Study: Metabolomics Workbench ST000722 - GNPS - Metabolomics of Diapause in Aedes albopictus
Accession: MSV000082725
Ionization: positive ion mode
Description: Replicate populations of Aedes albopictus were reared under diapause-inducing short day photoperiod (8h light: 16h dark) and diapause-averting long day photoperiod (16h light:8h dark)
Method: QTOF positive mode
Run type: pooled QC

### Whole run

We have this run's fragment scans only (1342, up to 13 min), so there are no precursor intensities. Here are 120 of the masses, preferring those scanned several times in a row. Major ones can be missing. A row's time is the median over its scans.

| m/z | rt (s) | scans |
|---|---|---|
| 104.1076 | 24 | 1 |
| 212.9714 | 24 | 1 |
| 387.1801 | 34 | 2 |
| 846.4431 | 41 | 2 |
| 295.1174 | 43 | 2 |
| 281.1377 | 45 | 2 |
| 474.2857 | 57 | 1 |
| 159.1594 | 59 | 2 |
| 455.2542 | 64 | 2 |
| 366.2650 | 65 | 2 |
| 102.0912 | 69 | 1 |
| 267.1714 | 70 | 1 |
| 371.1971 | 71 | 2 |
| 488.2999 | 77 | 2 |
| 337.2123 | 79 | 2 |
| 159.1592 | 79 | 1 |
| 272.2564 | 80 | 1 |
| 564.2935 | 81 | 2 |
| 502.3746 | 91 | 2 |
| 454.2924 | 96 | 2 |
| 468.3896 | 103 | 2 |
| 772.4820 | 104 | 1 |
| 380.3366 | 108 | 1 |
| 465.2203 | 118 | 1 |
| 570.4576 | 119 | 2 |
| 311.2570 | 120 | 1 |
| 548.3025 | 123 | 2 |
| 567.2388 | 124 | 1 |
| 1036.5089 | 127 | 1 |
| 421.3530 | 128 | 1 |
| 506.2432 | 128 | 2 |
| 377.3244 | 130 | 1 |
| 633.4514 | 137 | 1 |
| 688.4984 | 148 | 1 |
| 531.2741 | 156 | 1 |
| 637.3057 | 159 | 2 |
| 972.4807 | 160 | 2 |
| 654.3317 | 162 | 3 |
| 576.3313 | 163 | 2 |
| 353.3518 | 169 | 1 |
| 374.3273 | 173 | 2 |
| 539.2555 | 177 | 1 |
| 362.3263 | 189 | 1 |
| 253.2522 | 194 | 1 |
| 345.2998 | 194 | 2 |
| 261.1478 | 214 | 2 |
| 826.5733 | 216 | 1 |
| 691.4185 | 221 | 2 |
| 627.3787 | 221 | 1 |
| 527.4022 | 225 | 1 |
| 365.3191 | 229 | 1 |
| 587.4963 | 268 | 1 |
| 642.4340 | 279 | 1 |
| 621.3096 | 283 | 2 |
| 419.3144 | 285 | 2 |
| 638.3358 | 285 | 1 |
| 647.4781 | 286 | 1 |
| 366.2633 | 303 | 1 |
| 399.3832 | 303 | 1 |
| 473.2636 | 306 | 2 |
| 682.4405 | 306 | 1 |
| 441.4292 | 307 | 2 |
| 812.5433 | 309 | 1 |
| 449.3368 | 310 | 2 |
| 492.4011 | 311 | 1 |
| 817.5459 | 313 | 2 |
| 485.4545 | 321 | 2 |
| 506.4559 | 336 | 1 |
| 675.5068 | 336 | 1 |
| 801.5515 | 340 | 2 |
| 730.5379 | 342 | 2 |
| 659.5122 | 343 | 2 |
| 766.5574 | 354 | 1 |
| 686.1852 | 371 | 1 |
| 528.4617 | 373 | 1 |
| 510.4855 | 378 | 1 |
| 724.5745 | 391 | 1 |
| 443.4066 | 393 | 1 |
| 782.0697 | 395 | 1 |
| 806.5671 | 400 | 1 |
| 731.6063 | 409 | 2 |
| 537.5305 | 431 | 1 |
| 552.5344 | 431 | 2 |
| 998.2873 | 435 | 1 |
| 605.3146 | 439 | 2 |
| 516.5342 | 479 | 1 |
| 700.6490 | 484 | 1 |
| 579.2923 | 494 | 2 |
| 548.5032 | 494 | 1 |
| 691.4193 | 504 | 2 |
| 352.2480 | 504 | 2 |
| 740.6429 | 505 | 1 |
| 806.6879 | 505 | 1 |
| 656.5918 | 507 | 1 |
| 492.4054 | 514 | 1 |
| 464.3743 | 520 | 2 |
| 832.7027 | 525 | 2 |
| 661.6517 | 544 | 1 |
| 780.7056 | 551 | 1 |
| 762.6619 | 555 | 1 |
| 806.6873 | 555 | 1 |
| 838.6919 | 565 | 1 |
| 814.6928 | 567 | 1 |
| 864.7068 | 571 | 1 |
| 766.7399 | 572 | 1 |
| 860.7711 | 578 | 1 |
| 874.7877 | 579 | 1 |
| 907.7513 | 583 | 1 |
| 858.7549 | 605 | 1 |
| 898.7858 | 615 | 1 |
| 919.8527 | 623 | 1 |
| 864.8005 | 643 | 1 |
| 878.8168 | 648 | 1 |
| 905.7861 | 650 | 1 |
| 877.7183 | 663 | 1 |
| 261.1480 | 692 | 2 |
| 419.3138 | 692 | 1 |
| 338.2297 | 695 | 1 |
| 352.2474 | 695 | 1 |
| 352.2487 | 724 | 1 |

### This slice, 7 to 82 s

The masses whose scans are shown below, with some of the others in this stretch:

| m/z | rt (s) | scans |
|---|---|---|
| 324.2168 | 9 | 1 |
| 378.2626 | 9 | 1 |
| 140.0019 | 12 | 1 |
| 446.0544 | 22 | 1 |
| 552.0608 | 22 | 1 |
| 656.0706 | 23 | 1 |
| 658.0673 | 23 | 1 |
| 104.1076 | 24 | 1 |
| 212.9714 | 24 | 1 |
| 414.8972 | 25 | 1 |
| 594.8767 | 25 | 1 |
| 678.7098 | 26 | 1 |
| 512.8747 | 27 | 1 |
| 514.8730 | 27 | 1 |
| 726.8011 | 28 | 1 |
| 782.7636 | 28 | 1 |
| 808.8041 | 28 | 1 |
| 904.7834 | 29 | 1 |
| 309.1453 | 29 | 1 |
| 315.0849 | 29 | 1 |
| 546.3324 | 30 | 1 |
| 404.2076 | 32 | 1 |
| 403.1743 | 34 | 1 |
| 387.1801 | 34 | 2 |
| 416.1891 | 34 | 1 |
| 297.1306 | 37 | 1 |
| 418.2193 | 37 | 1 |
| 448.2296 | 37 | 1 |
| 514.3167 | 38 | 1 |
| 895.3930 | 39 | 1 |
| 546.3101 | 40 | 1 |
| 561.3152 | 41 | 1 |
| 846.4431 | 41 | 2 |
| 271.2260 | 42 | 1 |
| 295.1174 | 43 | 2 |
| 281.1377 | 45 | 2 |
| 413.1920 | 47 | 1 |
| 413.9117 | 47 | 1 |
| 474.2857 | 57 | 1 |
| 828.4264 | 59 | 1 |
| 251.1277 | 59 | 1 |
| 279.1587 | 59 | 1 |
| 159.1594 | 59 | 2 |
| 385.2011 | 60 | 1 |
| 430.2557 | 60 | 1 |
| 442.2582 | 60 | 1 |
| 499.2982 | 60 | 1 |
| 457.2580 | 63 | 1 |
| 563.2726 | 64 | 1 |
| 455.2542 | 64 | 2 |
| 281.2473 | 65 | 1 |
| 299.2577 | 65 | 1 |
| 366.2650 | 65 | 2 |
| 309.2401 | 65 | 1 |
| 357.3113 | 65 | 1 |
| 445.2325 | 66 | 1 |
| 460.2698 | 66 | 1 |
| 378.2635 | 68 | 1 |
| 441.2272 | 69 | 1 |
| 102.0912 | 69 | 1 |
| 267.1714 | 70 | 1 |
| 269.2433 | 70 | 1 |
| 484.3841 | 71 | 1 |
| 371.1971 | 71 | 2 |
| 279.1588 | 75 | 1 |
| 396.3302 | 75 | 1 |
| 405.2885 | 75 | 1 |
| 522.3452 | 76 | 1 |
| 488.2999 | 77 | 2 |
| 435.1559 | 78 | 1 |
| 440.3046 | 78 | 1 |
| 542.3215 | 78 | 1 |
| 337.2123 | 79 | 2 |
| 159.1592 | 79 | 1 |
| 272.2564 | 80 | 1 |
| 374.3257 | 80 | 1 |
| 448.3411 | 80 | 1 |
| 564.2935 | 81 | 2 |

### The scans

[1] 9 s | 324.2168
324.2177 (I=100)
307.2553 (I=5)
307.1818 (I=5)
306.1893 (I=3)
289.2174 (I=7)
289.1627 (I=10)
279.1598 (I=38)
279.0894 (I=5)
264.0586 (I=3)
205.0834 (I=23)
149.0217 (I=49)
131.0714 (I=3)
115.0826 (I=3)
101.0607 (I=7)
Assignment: Ion formula probably C18H30NO4+. This scan alone may not settle the call.

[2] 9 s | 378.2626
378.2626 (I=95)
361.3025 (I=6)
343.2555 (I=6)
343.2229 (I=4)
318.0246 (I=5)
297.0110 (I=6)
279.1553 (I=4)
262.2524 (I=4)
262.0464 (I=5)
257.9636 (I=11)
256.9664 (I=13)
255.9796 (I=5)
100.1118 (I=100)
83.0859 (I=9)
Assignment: Ion formula probably C22H36NO4+. This scan alone may not settle the call.
Peaks: m/z 378.2626 C22H36NO4+ precursor; m/z 262.2524 C18H32N+; m/z 100.1118 C6H14N+; m/z 83.0859 C6H11+

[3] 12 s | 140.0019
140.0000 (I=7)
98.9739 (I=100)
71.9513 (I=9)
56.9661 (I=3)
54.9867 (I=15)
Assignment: Reads as inorganic or metal-containing ion.

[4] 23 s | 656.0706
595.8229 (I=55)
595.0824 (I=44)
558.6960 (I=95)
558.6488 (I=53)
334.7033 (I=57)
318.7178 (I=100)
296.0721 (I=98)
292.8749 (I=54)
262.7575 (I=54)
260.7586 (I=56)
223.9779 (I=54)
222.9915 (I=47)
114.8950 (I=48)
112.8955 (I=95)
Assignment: Reads as inorganic or metal-containing ion.

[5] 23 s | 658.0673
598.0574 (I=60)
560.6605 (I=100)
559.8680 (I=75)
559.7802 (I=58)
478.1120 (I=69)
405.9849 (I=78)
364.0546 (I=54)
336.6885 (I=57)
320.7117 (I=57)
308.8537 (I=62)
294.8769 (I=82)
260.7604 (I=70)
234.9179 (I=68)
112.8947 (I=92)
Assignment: Reads as inorganic or metal-containing ion.

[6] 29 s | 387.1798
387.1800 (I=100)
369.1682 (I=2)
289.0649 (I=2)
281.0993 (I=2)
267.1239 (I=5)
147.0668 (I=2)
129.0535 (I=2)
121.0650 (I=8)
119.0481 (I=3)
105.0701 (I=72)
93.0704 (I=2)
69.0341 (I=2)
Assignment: C22H27O6+; most likely C22H26O6 as [M+H]+. No structure assigned.
Peaks: m/z 387.1800 C22H27O6+ precursor; m/z 267.1239 C14H19O5+; m/z 121.0650 C8H9O+; m/z 105.0701 C8H9+
Ranked candidates for C22H26O6 [M+H]+: Cc1ccc(C2OC3COC(c4ccc(C)cc4)OC3C(C(O)CO)O2)cc1 0.51; Cc1ccc(C2OCC(C3OC(c4ccc(C)cc4)OC3C(O)CO)O2)cc1 0.05; Cc1ccc(C2OCC(C(O)C(O)C3COC(c4ccc(C)cc4)O3)O2)cc1 0.04; not listed 0.40

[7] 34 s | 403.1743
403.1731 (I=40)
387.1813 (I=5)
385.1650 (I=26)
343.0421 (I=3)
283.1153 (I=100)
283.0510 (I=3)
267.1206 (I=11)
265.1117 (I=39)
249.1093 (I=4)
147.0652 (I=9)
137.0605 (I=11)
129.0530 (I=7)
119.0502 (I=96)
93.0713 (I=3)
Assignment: Neutral losses: H2O to 385.1650. By mass alone: 137.0605 C8H9O2+. No formula scored well. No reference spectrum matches.

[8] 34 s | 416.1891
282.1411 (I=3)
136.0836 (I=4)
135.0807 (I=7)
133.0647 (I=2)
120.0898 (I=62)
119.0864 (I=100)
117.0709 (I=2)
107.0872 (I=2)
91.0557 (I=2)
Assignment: By mass alone: 135.0807 C9H11O+, 119.0864 C9H11+. No formula scored well. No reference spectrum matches.

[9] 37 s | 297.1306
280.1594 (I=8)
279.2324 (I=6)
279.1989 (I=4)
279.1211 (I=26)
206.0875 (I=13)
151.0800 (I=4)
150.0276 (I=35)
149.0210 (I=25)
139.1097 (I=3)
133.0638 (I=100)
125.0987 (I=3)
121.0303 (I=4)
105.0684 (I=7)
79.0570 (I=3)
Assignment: Neutral losses: H2O to 279.1211. No formula scored well. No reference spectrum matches.

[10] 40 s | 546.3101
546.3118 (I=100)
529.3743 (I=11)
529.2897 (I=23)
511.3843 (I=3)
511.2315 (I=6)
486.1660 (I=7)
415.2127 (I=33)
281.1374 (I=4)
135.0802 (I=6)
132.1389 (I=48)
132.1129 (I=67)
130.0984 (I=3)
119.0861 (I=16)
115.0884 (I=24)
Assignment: By mass alone: 132.1389 C7H18NO+, 132.1129 C5H14N3O+, 119.0861 C9H11+. No formula scored well. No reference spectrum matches.

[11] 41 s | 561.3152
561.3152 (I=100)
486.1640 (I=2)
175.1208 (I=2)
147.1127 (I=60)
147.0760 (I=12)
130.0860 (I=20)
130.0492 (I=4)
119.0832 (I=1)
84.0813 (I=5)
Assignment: By mass alone: 147.1127 C6H15N2O2+, 147.0760 C5H11N2O3+, 130.0492 C5H8NO3+, 84.0813 C5H10N+. Ranked ion formulas (unconfirmed): C28H46N2NaO8+, score 0.08. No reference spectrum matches.

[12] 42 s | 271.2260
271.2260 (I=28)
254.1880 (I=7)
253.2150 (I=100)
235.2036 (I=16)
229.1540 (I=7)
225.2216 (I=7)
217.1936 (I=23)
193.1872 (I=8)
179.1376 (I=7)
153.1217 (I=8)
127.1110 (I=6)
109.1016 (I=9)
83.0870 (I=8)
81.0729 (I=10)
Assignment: Neutral losses: H2O to 253.2150, 3 H2O to 217.1936. Ranked ion formulas (unconfirmed): C16H31O3+, score 0.91. If C16H31O3+: peaks explained: 253.2150 C16H29O2+, 225.2216 C15H29O+, 127.1110 C8H15O+, 109.1016 C8H13+. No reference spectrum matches.

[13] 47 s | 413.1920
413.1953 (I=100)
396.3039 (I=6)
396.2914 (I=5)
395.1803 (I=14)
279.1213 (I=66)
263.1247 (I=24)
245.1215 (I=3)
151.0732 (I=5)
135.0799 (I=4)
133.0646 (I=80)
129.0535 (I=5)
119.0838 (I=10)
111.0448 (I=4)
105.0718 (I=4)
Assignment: Neutral losses: H2O to 395.1803. By mass alone: 111.0448 C6H7O2+. No formula scored well. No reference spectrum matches.

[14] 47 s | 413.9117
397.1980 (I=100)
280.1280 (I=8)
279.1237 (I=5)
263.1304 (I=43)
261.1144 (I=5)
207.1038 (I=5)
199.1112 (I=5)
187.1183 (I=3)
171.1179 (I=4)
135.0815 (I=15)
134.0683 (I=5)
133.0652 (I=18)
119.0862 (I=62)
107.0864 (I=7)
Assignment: By mass alone: 119.0862 C9H11+, 107.0864 C8H11+. No formula scored well. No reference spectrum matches.

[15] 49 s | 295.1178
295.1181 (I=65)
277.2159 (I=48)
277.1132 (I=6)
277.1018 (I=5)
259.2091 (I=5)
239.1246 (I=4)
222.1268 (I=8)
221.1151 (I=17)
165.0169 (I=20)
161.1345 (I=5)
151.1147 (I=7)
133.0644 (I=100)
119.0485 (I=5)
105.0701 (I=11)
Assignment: Ion formula probably C15H19O6+. This spectrum alone may not be enough to confirm it.
Peaks: m/z 295.1181 C15H19O6+ precursor; m/z 133.0644 C9H9O+; m/z 119.0485 C8H7O+; m/z 105.0701 C8H9+
Ranked candidates for C15H18O6 [M+H]+: COc1cc(O)c2c(c1)C1CC(O)C(O)CC1(C)OC2=O 0.16; not listed 0.84

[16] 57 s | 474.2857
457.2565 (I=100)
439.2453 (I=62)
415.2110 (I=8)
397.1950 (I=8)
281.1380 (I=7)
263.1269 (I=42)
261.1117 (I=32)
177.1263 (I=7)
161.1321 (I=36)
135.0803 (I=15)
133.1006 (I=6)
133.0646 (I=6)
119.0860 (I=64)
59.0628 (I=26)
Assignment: Ion formula probably C27H40NO6+.
Peaks: m/z 457.2565 C27H37O6+; m/z 439.2453 C27H35O5+; m/z 415.2110 C24H31O6+; m/z 281.1380 C15H21O5+; m/z 263.1269 C15H19O4+; m/z 261.1117 C15H17O4+; m/z 177.1263 C12H17O+; m/z 161.1321 C12H17+; m/z 135.0803 C9H11O+; m/z 133.1006 C10H13+; m/z 133.0646 C9H9O+; m/z 119.0860 C9H11+

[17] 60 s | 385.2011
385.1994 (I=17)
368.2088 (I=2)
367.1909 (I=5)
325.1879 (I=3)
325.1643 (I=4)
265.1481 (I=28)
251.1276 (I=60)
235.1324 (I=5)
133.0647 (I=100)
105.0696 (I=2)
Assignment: C23H29O5+; most likely C23H28O5 as [M+H]+. No structure assigned.
Peaks: m/z 385.1994 C23H29O5+ precursor; m/z 367.1909 C23H27O4+; m/z 251.1276 C14H19O4+; m/z 235.1324 C14H19O3+; m/z 133.0647 C9H9O+

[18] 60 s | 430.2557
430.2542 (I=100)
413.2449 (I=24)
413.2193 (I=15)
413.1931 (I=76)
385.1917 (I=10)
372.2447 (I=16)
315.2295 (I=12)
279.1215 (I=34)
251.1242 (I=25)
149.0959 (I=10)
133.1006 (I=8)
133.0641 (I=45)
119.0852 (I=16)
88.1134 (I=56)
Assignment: By mass alone: 133.1006 C10H13+, 119.0852 C9H11+. No formula scored well. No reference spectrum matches.

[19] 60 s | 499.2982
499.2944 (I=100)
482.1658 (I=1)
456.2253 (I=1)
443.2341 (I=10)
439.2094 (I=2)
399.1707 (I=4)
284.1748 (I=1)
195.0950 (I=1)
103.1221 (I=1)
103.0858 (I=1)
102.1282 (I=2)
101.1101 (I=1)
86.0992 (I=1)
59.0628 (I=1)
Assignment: Neutral losses: C4H8 to 443.2341. By mass alone: 103.1221 C5H15N2+, 103.0858 C4H11N2O+, 102.1282 C6H16N+. No formula scored well. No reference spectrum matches.

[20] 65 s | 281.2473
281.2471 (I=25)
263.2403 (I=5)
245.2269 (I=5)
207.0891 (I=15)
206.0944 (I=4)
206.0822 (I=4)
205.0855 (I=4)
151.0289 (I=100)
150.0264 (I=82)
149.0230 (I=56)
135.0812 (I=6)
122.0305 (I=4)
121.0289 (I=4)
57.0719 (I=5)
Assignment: Ion formula probably C18H33O2+. Another ion of the same compound would help confirm this. Some main peaks are unassigned, so the spectrum may be mixed.

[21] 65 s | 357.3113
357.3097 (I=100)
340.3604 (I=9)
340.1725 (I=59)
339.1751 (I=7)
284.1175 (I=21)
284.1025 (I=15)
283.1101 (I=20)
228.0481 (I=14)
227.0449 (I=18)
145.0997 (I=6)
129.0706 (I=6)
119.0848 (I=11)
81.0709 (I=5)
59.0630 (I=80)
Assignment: Ion formula probably C20H41N2O3+. Another ion of the same compound would help confirm this.

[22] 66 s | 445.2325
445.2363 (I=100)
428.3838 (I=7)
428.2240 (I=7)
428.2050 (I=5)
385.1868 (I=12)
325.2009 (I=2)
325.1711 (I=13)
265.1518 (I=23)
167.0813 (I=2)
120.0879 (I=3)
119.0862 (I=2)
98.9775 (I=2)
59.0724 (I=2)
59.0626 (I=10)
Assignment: Neutral losses: NH3 to 428.2050. Ranked ion formulas (unconfirmed): C24H33N2O6+, score 0.62. If C24H33N2O6+: peaks explained: 428.2050 C24H30NO6+, 325.2009 C18H29O5+, 325.1711 C23H21N2+, 167.0813 C8H11N2O2+, 119.0862 C9H11+. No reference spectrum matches.

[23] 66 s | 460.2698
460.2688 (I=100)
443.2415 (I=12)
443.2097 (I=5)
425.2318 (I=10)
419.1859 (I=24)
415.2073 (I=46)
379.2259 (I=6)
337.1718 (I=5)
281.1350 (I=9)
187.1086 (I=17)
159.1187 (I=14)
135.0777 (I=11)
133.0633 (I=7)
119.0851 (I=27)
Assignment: Composition C26H38NO6+; not identified further. This scan alone may not settle the call.

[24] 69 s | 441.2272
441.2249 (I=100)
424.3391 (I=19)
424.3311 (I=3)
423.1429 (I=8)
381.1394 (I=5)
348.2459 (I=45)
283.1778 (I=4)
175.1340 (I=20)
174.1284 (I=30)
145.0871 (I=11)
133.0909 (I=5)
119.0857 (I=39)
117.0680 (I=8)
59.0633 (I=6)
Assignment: By mass alone: 174.1284 C12H16N+, 119.0857 C9H11+. No formula scored well. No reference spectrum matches.

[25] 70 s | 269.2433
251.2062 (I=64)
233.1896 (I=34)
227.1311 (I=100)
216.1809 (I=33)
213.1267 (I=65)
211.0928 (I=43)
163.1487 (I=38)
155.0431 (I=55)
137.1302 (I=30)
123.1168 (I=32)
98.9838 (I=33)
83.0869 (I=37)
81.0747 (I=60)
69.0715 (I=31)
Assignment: No formula scored well. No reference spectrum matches.

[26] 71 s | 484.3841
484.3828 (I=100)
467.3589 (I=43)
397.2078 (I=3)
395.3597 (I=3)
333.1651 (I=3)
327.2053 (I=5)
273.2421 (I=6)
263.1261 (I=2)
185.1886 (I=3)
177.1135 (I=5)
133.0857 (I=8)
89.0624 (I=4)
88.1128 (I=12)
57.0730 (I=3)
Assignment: Ion formula probably C24H54NO8+. This spectrum alone may not be enough to confirm it.
Peaks: m/z 484.3828 C24H54NO8+ precursor; m/z 467.3589 C24H51O8+; m/z 133.0857 C6H13O3+

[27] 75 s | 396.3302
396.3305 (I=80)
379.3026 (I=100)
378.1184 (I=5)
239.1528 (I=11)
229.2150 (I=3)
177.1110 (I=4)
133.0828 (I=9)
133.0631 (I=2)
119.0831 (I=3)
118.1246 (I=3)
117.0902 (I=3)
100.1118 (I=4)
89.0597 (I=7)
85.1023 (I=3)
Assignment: Neutral losses: NH3 to 379.3026. By mass alone: 89.0597 C4H9O2+. No formula scored well. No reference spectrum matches.

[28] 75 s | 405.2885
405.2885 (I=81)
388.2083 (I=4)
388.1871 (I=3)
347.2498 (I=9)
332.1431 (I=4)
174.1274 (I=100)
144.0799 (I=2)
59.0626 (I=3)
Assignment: By mass alone: 174.1274 C12H16N+. Ranked ion formulas (unconfirmed): C27H37N2O+, score 0.24. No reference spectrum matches.

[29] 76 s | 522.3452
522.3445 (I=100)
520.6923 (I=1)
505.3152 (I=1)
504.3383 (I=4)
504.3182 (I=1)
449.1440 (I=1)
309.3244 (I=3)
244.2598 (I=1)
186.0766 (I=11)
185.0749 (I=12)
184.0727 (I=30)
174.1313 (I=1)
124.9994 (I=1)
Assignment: Tentatively the lipid LPC 18:2 (C26H50NO7P, [M+H]+). What was isolated is the M+2 isotope of that ion.

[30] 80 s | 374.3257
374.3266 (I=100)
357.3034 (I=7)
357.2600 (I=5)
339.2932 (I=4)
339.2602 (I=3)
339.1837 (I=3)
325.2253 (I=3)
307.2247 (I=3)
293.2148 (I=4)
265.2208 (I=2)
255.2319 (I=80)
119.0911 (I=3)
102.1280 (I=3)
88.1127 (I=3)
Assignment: Ion formula probably C21H44NO4+.
Peaks: m/z 374.3266 C21H44NO4+ precursor; m/z 255.2319 C16H31O2+
Ranked candidates: bis(2-hydroxyethyl)-methyl-(2-tetradecanoyloxyethyl)azanium, CCCCCCCCCCCCCC(=O)OCC[N+](C)(CCO)CCO as [M]+ 0.05; FAHFA 18:0/3:0, CCCCCCCCCCCCCCCCCC(=O)OC(C)C(=O)O as [M+NH4]+ 0.03; 2-(3-methylbutanoyloxy)ethyl tetradecanoate, CCCCCCCCCCCCCC(=O)OCCOC(=O)CC(C)C as [M+NH4]+ 0.03; not listed 0.89

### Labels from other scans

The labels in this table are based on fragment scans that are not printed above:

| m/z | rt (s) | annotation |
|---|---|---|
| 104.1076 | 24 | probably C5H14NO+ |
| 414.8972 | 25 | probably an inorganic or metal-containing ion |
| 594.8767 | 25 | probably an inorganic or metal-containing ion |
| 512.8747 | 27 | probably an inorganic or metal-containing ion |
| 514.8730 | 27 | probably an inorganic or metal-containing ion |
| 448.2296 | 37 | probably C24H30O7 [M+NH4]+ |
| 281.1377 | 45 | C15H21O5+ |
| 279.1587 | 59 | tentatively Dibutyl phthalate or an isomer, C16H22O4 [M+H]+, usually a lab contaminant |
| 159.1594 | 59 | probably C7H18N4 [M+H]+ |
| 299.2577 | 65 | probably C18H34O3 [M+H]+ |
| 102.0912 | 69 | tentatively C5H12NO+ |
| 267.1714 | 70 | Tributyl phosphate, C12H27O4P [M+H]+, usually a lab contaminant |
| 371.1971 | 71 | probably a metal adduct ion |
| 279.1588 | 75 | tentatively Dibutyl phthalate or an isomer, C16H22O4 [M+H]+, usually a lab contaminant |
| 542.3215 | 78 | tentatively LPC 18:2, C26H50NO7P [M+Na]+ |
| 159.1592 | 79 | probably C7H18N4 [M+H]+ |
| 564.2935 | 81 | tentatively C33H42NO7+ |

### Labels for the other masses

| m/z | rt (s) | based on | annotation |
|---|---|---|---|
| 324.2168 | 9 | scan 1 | tentatively C18H30NO4+ |
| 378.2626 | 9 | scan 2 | tentatively C22H36NO4+ |
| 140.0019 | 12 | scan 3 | probably an inorganic or metal-containing ion |
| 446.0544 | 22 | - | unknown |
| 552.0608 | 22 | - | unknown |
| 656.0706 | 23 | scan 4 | probably an inorganic or metal-containing ion |
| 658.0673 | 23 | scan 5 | probably an inorganic or metal-containing ion |
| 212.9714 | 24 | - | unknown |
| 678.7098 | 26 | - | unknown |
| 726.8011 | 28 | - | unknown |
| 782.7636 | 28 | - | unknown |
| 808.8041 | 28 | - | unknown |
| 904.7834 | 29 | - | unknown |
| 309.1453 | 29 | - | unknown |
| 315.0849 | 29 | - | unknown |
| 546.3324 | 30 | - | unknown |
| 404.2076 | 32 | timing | probably [M+NH4]+ of the molecule that gives 387.1801 (C22H26O6) |
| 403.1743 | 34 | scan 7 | unknown |
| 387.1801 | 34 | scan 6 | probably C22H26O6 [M+H]+ |
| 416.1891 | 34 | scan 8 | unknown |
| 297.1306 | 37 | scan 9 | unknown |
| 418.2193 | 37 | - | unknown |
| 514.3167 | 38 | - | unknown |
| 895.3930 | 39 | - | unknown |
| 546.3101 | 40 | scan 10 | unknown |
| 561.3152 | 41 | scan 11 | unknown |
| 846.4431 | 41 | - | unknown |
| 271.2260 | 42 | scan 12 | unknown |
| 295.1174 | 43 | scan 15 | tentatively C15H19O6+ |
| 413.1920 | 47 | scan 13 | unknown |
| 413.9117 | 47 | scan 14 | unknown |
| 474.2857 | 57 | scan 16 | tentatively C27H40NO6+ |
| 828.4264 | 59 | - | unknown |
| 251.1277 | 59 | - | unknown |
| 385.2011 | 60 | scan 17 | probably C23H28O5 [M+H]+ |
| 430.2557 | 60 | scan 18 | unknown |
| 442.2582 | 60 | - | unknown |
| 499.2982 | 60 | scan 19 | unknown |
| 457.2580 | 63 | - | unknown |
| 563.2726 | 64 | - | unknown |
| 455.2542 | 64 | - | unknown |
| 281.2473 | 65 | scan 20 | tentatively C18H33O2+ (the spectrum may be mixed) |
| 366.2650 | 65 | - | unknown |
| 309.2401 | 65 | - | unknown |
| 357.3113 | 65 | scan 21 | tentatively C20H41N2O3+ |
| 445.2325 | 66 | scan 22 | unknown |
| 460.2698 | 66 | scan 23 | probably C26H38NO6+ |
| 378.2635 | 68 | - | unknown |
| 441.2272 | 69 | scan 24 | unknown |
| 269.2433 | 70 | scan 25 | unknown |
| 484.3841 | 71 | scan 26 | tentatively C24H54NO8+ |
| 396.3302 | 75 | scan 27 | unknown |
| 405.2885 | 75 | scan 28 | unknown |
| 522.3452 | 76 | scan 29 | perhaps an isotope peak of C26H51NO7P+ |
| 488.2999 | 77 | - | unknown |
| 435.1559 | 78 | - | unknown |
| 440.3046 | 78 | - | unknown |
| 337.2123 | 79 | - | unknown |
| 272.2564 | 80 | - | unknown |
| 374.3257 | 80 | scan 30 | tentatively C21H44NO4+ |
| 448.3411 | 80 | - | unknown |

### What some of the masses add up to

- At 34 s, 2 masses probably come from one molecule, C22H26O6: 387.1801 [M+H]+ and 404.2076 [M+NH4]+.